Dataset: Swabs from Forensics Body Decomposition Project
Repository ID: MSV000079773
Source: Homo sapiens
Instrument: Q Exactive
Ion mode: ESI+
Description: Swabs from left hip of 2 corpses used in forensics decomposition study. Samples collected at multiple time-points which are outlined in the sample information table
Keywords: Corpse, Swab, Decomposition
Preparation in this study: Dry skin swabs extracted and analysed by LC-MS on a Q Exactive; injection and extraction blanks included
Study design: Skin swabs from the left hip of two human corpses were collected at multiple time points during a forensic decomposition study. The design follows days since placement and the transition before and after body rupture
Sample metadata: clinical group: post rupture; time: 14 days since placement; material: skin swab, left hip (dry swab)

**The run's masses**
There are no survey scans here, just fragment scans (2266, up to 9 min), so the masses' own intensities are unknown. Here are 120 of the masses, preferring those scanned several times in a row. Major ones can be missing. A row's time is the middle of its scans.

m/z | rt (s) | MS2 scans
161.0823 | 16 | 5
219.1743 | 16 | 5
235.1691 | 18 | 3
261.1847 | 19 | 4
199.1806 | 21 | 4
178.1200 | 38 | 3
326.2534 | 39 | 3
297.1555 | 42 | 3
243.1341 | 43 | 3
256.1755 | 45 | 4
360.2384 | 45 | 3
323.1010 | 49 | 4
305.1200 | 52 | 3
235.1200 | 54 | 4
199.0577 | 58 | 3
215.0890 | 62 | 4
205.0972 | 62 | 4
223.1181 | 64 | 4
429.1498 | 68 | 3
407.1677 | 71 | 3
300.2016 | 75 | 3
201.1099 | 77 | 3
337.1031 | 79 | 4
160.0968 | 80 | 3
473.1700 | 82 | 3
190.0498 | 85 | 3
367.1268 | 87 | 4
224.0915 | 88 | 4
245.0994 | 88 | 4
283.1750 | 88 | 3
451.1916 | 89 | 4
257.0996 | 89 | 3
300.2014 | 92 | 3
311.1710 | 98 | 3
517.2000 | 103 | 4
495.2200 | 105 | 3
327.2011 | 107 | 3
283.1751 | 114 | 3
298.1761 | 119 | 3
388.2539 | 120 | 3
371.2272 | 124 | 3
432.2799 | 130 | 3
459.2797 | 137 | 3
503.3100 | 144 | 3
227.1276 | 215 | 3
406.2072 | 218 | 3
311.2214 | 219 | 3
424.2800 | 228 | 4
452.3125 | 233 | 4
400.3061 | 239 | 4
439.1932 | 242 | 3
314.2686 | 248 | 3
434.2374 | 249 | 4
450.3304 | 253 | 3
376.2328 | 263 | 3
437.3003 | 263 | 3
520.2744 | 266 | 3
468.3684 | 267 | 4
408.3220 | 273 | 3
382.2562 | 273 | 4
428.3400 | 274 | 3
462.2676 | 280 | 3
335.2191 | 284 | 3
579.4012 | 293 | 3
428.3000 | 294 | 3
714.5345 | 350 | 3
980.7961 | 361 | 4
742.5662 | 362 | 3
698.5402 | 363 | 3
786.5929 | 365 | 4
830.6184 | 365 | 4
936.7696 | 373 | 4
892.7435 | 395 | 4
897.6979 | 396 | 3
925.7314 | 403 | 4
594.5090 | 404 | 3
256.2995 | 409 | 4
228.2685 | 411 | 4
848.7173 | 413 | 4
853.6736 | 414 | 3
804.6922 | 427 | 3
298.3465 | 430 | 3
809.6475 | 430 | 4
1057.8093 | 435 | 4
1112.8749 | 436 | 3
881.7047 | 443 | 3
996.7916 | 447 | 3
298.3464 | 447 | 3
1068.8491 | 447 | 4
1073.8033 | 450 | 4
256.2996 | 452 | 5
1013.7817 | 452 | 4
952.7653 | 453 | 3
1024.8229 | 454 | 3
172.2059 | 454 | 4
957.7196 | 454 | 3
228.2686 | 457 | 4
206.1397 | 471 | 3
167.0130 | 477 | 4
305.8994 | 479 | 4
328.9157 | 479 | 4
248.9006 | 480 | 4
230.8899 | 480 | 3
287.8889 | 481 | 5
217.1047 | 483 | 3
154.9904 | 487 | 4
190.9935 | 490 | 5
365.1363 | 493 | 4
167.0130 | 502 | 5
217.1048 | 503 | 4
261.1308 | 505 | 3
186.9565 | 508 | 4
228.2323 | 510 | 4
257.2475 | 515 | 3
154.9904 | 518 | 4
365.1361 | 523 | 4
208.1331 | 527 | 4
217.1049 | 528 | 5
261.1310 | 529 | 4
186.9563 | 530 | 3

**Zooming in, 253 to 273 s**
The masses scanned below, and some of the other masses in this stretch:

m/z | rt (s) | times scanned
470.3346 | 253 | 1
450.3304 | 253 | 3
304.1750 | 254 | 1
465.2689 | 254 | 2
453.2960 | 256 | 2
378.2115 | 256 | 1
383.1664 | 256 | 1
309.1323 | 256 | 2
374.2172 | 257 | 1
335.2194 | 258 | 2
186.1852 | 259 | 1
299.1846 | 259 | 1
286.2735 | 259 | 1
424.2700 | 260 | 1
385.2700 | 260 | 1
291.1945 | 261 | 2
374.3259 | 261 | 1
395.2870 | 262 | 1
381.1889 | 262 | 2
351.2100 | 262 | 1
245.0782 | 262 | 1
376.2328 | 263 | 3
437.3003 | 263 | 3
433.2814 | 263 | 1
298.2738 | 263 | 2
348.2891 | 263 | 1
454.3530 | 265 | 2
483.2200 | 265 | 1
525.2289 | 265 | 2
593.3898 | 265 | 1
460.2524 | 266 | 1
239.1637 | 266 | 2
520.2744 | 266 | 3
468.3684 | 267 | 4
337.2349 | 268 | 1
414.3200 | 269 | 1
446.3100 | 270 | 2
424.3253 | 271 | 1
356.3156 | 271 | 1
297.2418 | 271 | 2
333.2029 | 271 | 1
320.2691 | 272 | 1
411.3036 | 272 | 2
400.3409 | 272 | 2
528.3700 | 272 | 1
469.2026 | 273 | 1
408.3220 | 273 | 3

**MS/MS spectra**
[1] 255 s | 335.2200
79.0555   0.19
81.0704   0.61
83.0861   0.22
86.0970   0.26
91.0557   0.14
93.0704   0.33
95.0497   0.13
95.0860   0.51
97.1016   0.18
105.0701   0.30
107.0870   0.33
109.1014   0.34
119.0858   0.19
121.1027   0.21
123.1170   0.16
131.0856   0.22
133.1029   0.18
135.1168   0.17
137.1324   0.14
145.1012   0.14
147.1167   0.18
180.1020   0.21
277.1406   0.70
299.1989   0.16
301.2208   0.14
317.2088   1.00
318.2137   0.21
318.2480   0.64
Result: Losses from the precursor: 2 H2O to 299.1989. Low-mass fragments fit 147.1167 C11H15+, 145.1012 C11H13+, 137.1324 C10H17+, 135.1168 C10H15+, 131.0856 C10H11+, 123.1170 C9H15+, 119.0858 C9H11+, 109.1014 C8H13+, 105.0701 C8H9+, 97.1016 C7H13+, 95.0860 C7H11+, 95.0497 C6H7O+, 93.0704 C7H9+, 86.0970 C5H12N+, 83.0861 C6H11+, 81.0704 C6H9+. No formula scored well. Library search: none.

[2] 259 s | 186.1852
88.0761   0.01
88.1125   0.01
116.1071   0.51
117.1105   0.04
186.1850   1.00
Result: Likely formula C11H23NO ([M+H]+, ion C11H24NO+). Estimated probability 0.77. Likely class: Fatty Acyls.
Peak formulas, by exact mass:
- 116.1071: C6H14NO+ (loss of C5H10)
- 186.1850: precursor

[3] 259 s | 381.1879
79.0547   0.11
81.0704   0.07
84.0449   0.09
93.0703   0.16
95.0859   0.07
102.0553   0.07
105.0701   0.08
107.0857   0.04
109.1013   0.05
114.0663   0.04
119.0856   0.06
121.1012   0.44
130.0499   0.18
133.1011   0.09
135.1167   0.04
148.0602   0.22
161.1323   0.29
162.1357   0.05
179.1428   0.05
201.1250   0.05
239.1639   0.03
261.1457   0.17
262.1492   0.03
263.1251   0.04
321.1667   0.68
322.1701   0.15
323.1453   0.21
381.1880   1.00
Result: Likely formula C18H30O7 ([M+Na]+, ion C18H30NaO7+). Estimated probability 0.96.
Peak formulas, by exact mass:
- 79.0547: C6H7+
- 81.0704: C6H9+
- 93.0703: C7H9+
- 95.0859: C7H11+
- 105.0701: C8H9+
- 107.0857: C8H11+
- 109.1013: C8H13+
- 119.0856: C9H11+
- 121.1012: C9H13+
- 135.1167: C10H15+
- 161.1323: C12H17+
- 179.1428: C12H19O+
- 201.1250: C12H18NaO+ (loss of C6H12O6)
- 239.1639: C14H23O3+ (loss of C4H7NaO4)
- 261.1457: C14H22NaO3+ (loss of C4H8O4)
- 263.1251: C13H20NaO4+ (loss of C5H10O3)
- 321.1667: C16H26NaO5+ (loss of C2H4O2)
- 323.1453: C15H24NaO6+ (loss of C3H6O)
- 381.1880: precursor

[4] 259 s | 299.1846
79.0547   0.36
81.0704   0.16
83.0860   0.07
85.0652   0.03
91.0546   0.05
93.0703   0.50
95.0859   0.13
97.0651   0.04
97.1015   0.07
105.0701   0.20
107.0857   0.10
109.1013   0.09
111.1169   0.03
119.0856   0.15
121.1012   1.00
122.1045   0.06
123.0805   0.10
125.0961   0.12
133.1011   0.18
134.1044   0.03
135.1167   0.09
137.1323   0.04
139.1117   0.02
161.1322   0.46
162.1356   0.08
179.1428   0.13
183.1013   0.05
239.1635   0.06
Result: Likely formula C16H26O5 ([M+H]+, ion C16H27O5+). Estimated probability 0.74.
Peak formulas, by exact mass:
- 79.0547: C6H7+
- 81.0704: C6H9+
- 83.0860: C6H11+
- 91.0546: C7H7+
- 93.0703: C7H9+
- 95.0859: C7H11+
- 97.1015: C7H13+
- 105.0701: C8H9+ (loss of C8H18O5)
- 107.0857: C8H11+ (loss of C8H16O5)
- 109.1013: C8H13+ (loss of C8H14O5)
- 119.0856: C9H11+ (loss of C7H16O5)
- 121.1012: C9H13+ (loss of C7H14O5)
- 123.0805: C8H11O+ (loss of C8H16O4)
- 125.0961: C8H13O+ (loss of C8H14O4)
- 135.1167: C10H15+ (loss of C6H12O5)
- 137.1323: C10H17+ (loss of C6H10O5)
- 161.1322: C12H17+ (loss of C4H10O5)
- 179.1428: C12H19O+ (loss of C4H8O4)
- 183.1013: C10H15O3+ (loss of C6H12O2)
- 239.1635: C14H23O3+ (loss of C2H4O2)

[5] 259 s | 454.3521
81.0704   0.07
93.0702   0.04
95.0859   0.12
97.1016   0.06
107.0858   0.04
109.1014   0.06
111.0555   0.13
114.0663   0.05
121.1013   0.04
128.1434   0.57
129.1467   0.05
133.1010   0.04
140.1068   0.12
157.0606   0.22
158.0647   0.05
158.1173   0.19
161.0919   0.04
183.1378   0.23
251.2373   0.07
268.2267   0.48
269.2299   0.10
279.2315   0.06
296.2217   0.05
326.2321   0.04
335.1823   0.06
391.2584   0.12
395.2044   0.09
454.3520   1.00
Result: Low-mass fragments fit 161.0919 C6H13N2O3+, 157.0606 C6H9N2O3+, 128.1434 C8H18N+, 121.1013 C9H13+, 111.0555 C5H7N2O+, 109.1014 C8H13+, 107.0858 C8H11+, 97.1016 C7H13+, 95.0859 C7H11+, 93.0702 C7H9+, 81.0704 C6H9+. No formula scored well. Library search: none.

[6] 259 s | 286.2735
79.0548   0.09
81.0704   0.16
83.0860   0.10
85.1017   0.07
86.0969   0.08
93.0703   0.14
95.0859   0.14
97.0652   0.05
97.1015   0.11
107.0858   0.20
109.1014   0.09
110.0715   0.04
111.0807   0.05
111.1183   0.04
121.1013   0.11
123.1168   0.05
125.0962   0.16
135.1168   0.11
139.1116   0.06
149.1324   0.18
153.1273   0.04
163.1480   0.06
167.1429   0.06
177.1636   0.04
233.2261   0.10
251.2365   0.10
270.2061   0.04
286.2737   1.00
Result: Composition C17H36NO2+; not identified further. Estimated probability 1.00.
Peak formulas, by exact mass:
- 79.0548: C6H7+
- 81.0704: C6H9+
- 83.0860: C6H11+
- 85.1017: C6H13+
- 86.0969: C5H12N+
- 93.0703: C7H9+
- 95.0859: C7H11+
- 97.0652: C6H9O+
- 97.1015: C7H13+ (loss of C10H23NO2)
- 107.0858: C8H11+
- 109.1014: C8H13+
- 111.0807: C7H11O+
- 121.1013: C9H13+
- 123.1168: C9H15+
- 125.0962: C8H13O+
- 135.1168: C10H15+
- 139.1116: C9H15O+
- 149.1324: C11H17+
- 153.1273: C10H17O+
- 233.2261: C17H29+ (loss of 2 H2O + NH3)
- 251.2365: C17H31O+ (loss of H2O + NH3)
- 286.2737: precursor

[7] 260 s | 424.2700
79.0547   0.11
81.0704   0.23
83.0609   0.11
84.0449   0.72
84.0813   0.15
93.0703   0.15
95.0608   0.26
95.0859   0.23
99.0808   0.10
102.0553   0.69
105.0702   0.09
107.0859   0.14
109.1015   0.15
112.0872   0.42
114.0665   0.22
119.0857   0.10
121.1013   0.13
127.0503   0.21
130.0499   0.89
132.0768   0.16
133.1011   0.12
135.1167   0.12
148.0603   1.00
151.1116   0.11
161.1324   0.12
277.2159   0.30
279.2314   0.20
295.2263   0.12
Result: Likely formula C23H37NO6 ([M+H]+, ion C23H38NO6+). Estimated probability 0.88. Likely class: Carboxylic acids and derivatives.
Peak formulas, by exact mass:
- 79.0547: C6H7+
- 81.0704: C6H9+
- 84.0449: C4H6NO+
- 84.0813: C5H10N+
- 93.0703: C7H9+
- 95.0859: C7H11+
- 99.0808: C6H11O+
- 102.0553: C4H8NO2+
- 105.0702: C8H9+
- 107.0859: C8H11+
- 109.1015: C8H13+
- 119.0857: C9H11+
- 121.1013: C9H13+
- 130.0499: C5H8NO3+
- 135.1167: C10H15+
- 148.0603: C5H10NO4+
- 151.1116: C10H15O+
- 161.1324: C12H17+
- 277.2159: C18H29O2+ (loss of C5H9NO4)
- 279.2314: C18H31O2+ (loss of C5H7NO4)
- 295.2263: C18H31O3+ (loss of C5H7NO3)

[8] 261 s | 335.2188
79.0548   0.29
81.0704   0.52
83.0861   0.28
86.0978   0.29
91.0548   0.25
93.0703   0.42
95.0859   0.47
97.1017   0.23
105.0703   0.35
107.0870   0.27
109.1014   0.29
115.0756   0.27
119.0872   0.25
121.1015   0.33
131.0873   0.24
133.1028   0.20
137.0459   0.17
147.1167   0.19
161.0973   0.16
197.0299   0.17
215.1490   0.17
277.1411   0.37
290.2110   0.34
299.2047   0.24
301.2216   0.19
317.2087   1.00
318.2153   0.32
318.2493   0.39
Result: Losses from the precursor: H2O to 317.2087. Low-mass fragments fit 121.1015 C9H13+, 109.1014 C8H13+, 105.0703 C8H9+, 97.1017 C7H13+, 95.0859 C7H11+, 93.0703 C7H9+, 91.0548 C7H7+, 83.0861 C6H11+, 81.0704 C6H9+, 79.0548 C6H7+. Formula candidates: C15H31N2O6+ 0.10. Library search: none.

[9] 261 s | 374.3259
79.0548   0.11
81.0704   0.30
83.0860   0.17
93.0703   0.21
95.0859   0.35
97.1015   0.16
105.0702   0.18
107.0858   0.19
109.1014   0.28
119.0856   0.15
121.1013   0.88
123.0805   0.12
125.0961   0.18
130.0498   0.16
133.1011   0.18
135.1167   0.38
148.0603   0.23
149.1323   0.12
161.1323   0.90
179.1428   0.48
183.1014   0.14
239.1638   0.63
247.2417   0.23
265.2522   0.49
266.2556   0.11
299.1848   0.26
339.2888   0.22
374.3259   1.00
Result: Composition C21H44NO4+; not identified further. Estimated probability 1.00.
Peak formulas, by exact mass:
- 79.0548: C6H7+
- 81.0704: C6H9+
- 83.0860: C6H11+
- 93.0703: C7H9+
- 95.0859: C7H11+
- 97.1015: C7H13+
- 105.0702: C8H9+
- 107.0858: C8H11+
- 109.1014: C8H13+
- 119.0856: C9H11+
- 121.1013: C9H13+
- 123.0805: C8H11O+
- 125.0961: C8H13O+
- 135.1167: C10H15+
- 149.1323: C11H17+
- 161.1323: C12H17+
- 179.1428: C12H19O+
- 183.1014: C10H15O3+
- 247.2417: C18H31+
- 265.2522: C18H33O+
- 339.2888: C21H39O3+ (loss of H2O + NH3)
- 374.3259: precursor

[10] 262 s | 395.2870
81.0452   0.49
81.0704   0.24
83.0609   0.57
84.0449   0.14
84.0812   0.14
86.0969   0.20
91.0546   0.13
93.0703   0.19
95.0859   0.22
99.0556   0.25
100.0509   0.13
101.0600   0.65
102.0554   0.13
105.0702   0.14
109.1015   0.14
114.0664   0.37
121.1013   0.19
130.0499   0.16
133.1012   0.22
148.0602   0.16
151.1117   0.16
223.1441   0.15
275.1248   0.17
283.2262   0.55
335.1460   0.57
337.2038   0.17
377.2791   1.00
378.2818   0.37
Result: Losses from the precursor: H2O to 377.2791. Low-mass fragments fit 130.0499 C5H8NO3+, 121.1013 C9H13+, 109.1015 C8H13+, 105.0702 C8H9+, 102.0554 C4H8NO2+, 101.0600 C5H9O2+, 99.0556 C4H7N2O+, 95.0859 C7H11+, 93.0703 C7H9+, 91.0546 C7H7+, 86.0969 C5H12N+, 84.0812 C5H10N+, 84.0449 C4H6NO+, 83.0609 C4H7N2+, 81.0704 C6H9+, 81.0452 C4H5N2+. Formula candidates: C20H40N2NaO4+ 0.13. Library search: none.

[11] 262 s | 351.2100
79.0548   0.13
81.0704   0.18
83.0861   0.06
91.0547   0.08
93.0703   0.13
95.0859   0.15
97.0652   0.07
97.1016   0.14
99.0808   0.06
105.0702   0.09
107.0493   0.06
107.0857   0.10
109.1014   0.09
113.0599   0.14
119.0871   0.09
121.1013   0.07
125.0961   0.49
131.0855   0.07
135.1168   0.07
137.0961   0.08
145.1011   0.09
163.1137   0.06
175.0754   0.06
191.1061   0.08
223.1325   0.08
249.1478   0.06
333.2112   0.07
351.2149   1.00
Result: Low-mass fragments fit 145.1011 C11H13+, 135.1168 C10H15+, 131.0855 C10H11+, 121.1013 C9H13+, 109.1014 C8H13+, 107.0857 C8H11+, 105.0702 C8H9+, 99.0808 C6H11O+, 97.1016 C7H13+, 97.0652 C6H9O+, 95.0859 C7H11+, 93.0703 C7H9+, 91.0547 C7H7+, 83.0861 C6H11+, 81.0704 C6H9+, 79.0548 C6H7+. Formula candidates: C19H31N2O2S+ 0.15. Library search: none.

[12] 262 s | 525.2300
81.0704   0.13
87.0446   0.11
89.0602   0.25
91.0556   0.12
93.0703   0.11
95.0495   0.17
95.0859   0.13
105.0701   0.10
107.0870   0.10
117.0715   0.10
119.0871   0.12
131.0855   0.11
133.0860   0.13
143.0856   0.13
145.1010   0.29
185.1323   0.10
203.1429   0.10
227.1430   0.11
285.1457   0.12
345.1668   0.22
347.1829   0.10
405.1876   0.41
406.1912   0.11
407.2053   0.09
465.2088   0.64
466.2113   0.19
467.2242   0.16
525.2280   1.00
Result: Likely formula C24H38O11 ([M+Na]+, ion C24H38NaO11+). Estimated probability 0.75.
Peak formulas, by exact mass:
- 81.0704: C6H9+
- 87.0446: C4H7O2+
- 89.0602: C4H9O2+
- 93.0703: C7H9+
- 95.0495: C6H7O+
- 95.0859: C7H11+
- 105.0701: C8H9+
- 131.0855: C10H11+
- 143.0856: C11H11+
- 145.1010: C11H13+
- 185.1323: C14H17+
- 203.1429: C14H19O+
- 227.1430: C16H19O+
- 285.1457: C16H22NaO3+
- 345.1668: C18H26NaO5+ (loss of C6H12O6)
- 347.1829: C18H28NaO5+ (loss of C6H10O6)
- 405.1876: C20H30NaO7+ (loss of C4H8O4)
- 465.2088: C22H34NaO9+ (loss of C2H4O2)
- 467.2242: C22H36NaO9+ (loss of C2H2O2)
- 525.2280: precursor

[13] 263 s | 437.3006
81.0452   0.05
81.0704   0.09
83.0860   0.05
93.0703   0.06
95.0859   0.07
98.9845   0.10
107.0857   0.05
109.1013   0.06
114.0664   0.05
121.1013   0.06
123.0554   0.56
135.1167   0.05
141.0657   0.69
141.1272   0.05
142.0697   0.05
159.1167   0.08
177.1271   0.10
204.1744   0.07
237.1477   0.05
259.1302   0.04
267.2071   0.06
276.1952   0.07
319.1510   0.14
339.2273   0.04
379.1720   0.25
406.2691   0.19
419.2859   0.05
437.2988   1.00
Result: Likely formula C24H40N2O5 ([M+H]+, ion C24H41N2O5+). Estimated probability 0.71.
Peak formulas, by exact mass:
- 81.0452: C4H5N2+
- 81.0704: C6H9+
- 83.0860: C6H11+
- 93.0703: C7H9+
- 95.0859: C7H11+
- 107.0857: C8H11+
- 109.1013: C8H13+
- 121.1013: C9H13+
- 123.0554: C6H7N2O+
- 135.1167: C10H15+
- 141.0657: C6H9N2O2+
- 141.1272: C9H17O+
- 159.1167: C12H15+
- 177.1271: C12H17O+
- 204.1744: C14H22N+
- 237.1477: C14H21O3+
- 259.1302: C11H19N2O5+ (loss of C13H22)
- 267.2071: C15H27N2O2+ (loss of C9H14O3)
- 276.1952: C17H26NO2+ (loss of C7H15NO3)
- 339.2273: C18H31N2O4+ (loss of C6H10O)
- 437.2988: precursor

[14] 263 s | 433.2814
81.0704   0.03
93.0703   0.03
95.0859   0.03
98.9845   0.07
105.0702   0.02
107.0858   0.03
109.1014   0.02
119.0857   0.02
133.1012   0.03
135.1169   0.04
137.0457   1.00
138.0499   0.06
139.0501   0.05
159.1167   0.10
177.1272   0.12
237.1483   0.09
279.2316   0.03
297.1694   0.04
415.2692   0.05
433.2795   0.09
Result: Likely formula C23H36N4O4 ([M+H]+, ion C23H37N4O4+). Estimated probability 0.76.
Peak formulas, by exact mass:
- 135.1169: C10H15+
- 137.0457: C5H5N4O+
- 159.1167: C12H15+
- 177.1272: C12H17O+
- 237.1483: C14H21O3+ (loss of C9H16N4O)
- 415.2692: C23H35N4O3+ (loss of H2O)
- 433.2795: precursor

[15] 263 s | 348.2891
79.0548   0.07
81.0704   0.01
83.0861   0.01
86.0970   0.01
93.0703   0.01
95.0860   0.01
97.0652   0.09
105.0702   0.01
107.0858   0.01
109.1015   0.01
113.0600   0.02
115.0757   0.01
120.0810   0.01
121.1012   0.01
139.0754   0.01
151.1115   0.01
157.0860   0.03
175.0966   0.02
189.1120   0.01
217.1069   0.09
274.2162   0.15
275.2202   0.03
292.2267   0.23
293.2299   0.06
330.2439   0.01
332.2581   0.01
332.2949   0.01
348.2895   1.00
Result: Composition C22H38NO2+; not identified further. Estimated probability 1.00.
Peak formulas, by exact mass:
- 79.0548: C6H7+
- 81.0704: C6H9+
- 93.0703: C7H9+
- 95.0860: C7H11+
- 97.0652: C6H9O+
- 109.1015: C8H13+
- 113.0600: C6H9O2+
- 115.0757: C6H11O2+
- 139.0754: C8H11O2+
- 151.1115: C10H15O+ (loss of C12H23NO)
- 274.2162: C18H28NO+ (loss of C4H10O)
- 292.2267: C18H30NO2+ (loss of C4H8)
- 348.2895: precursor

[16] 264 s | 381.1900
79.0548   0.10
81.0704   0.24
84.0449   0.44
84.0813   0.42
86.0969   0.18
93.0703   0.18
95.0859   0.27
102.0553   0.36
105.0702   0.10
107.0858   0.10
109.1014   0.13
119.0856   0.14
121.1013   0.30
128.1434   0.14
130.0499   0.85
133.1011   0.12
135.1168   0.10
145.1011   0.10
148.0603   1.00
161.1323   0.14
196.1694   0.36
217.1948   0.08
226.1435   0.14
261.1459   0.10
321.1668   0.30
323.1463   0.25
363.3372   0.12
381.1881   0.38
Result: Low-mass fragments fit 161.1323 C12H17+, 145.1011 C11H13+, 135.1168 C10H15+, 130.0499 C5H8NO3+, 128.1434 C8H18N+, 121.1013 C9H13+, 119.0856 C9H11+, 109.1014 C8H13+, 107.0858 C8H11+, 105.0702 C8H9+, 102.0553 C4H8NO2+, 95.0859 C7H11+, 93.0703 C7H9+, 86.0969 C5H12N+, 84.0813 C5H10N+, 84.0449 C4H6NO+, 81.0704 C6H9+, 79.0548 C6H7+. No formula scored well. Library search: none.

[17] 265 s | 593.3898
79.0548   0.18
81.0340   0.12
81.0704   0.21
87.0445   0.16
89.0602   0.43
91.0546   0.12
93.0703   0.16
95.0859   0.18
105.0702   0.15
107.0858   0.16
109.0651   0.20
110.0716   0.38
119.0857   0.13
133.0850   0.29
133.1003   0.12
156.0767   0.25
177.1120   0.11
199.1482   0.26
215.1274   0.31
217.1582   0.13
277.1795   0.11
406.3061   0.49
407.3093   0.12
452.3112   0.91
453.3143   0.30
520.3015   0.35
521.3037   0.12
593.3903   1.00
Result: Low-mass fragments fit 156.0767 C6H10N3O2+, 119.0857 C9H11+, 109.0651 C7H9O+, 107.0858 C8H11+, 105.0702 C8H9+, 95.0859 C7H11+, 93.0703 C7H9+, 91.0546 C7H7+, 89.0602 C4H9O2+, 87.0445 C4H7O2+, 81.0704 C6H9+, 81.0340 C5H5O+, 79.0548 C6H7+. Formula candidates: C31H53N4O7+ 0.13. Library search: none.

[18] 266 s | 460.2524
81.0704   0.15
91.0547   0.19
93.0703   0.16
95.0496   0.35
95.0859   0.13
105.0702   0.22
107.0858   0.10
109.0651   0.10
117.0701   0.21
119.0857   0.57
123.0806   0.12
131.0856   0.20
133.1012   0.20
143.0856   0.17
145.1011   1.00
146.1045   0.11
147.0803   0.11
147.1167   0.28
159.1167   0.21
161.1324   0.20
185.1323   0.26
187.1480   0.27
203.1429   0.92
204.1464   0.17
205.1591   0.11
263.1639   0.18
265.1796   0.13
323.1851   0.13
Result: Likely formula C22H34O9 ([M+NH4]+, ion C22H38NO9+). Estimated probability 0.95.
Peak formulas, by exact mass:
- 81.0704: C6H9+
- 91.0547: C7H7+
- 93.0703: C7H9+
- 95.0496: C6H7O+
- 95.0859: C7H11+
- 105.0702: C8H9+
- 107.0858: C8H11+
- 109.0651: C7H9O+
- 117.0701: C9H9+
- 119.0857: C9H11+
- 123.0806: C8H11O+
- 131.0856: C10H11+
- 143.0856: C11H11+
- 145.1011: C11H13+
- 147.0803: C10H11O+
- 147.1167: C11H15+
- 159.1167: C12H15+
- 161.1324: C12H17+
- 185.1323: C14H17+
- 187.1480: C14H19+
- 203.1429: C14H19O+
- 205.1591: C14H21O+
- 263.1639: C16H23O3+ (loss of C6H15NO6)
- 265.1796: C16H25O3+ (loss of C6H13NO6)
- 323.1851: C18H27O5+ (loss of C4H11NO4)

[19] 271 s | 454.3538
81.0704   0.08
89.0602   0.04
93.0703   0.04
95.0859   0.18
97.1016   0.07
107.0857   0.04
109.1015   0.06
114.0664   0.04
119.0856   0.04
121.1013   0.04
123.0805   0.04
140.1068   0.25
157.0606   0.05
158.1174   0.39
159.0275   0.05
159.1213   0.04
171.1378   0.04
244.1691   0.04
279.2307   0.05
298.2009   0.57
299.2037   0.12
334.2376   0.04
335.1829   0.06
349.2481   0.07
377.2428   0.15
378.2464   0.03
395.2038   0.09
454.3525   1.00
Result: Low-mass fragments fit 157.0606 C6H9N2O3+, 121.1013 C9H13+, 119.0856 C9H11+, 109.1015 C8H13+, 107.0857 C8H11+, 97.1016 C7H13+, 95.0859 C7H11+, 93.0703 C7H9+, 89.0602 C4H9O2+, 81.0704 C6H9+. Formula candidates: C26H48NO5+ 0.35. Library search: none.

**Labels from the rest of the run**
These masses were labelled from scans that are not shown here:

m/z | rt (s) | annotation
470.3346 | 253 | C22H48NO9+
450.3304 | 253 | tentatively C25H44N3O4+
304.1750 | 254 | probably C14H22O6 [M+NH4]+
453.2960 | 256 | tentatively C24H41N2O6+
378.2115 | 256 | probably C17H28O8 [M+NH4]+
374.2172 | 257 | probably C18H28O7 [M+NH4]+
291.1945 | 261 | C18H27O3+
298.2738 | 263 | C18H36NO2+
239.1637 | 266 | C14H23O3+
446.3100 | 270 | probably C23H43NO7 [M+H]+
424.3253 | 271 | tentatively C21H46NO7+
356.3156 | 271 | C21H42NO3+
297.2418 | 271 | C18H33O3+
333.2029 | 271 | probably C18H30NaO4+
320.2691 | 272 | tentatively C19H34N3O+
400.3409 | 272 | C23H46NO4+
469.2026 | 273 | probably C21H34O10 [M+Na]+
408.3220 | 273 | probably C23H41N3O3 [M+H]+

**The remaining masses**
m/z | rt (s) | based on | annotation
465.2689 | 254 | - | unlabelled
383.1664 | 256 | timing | probably [M+Na]+ of the molecule that gives 378.2115 (C17H28O8)
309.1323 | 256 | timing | probably [M+Na]+ of the molecule that gives 304.1750 (C14H22O6)
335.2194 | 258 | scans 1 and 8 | unlabelled
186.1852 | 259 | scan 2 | probably C11H23NO [M+H]+
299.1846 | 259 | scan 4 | probably C16H26O5 [M+H]+
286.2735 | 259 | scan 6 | C17H36NO2+
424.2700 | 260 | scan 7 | probably C23H37NO6 [M+H]+
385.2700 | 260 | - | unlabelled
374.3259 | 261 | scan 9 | C21H44NO4+
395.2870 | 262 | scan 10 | unlabelled
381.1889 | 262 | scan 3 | probably C18H30O7 [M+Na]+
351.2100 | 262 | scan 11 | unlabelled
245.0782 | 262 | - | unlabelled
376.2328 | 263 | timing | probably [M+NH4]+ of the molecule that gives 381.1889 (C18H30O7)
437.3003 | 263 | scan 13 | probably C24H40N2O5 [M+H]+
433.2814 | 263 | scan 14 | probably C23H36N4O4 [M+H]+
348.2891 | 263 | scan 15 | C22H38NO2+
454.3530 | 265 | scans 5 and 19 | unlabelled
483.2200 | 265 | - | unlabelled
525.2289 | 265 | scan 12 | probably C24H38O11 [M+Na]+
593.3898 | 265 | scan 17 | unlabelled
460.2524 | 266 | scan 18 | probably C22H34O9 [M+NH4]+
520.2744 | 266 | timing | probably [M+NH4]+ of the molecule that gives 525.2289 (C24H38O11)
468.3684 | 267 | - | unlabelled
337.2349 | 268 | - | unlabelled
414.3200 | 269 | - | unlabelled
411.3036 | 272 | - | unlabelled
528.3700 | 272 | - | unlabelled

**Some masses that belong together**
- At 254 s, 2 masses probably come from one molecule, C14H22O6: 304.1750 [M+NH4]+ and 309.1323 [M+Na]+.
- At 256 s, 2 masses probably come from one molecule, C17H28O8: 378.2115 [M+NH4]+ and 383.1664 [M+Na]+.
- At 262 s, 2 masses probably come from one molecule, C18H30O7: 381.1889 [M+Na]+ and 376.2328 [M+NH4]+.
- At 265 s, 2 masses probably come from one molecule, C24H38O11: 525.2289 [M+Na]+ and 520.2744 [M+NH4]+.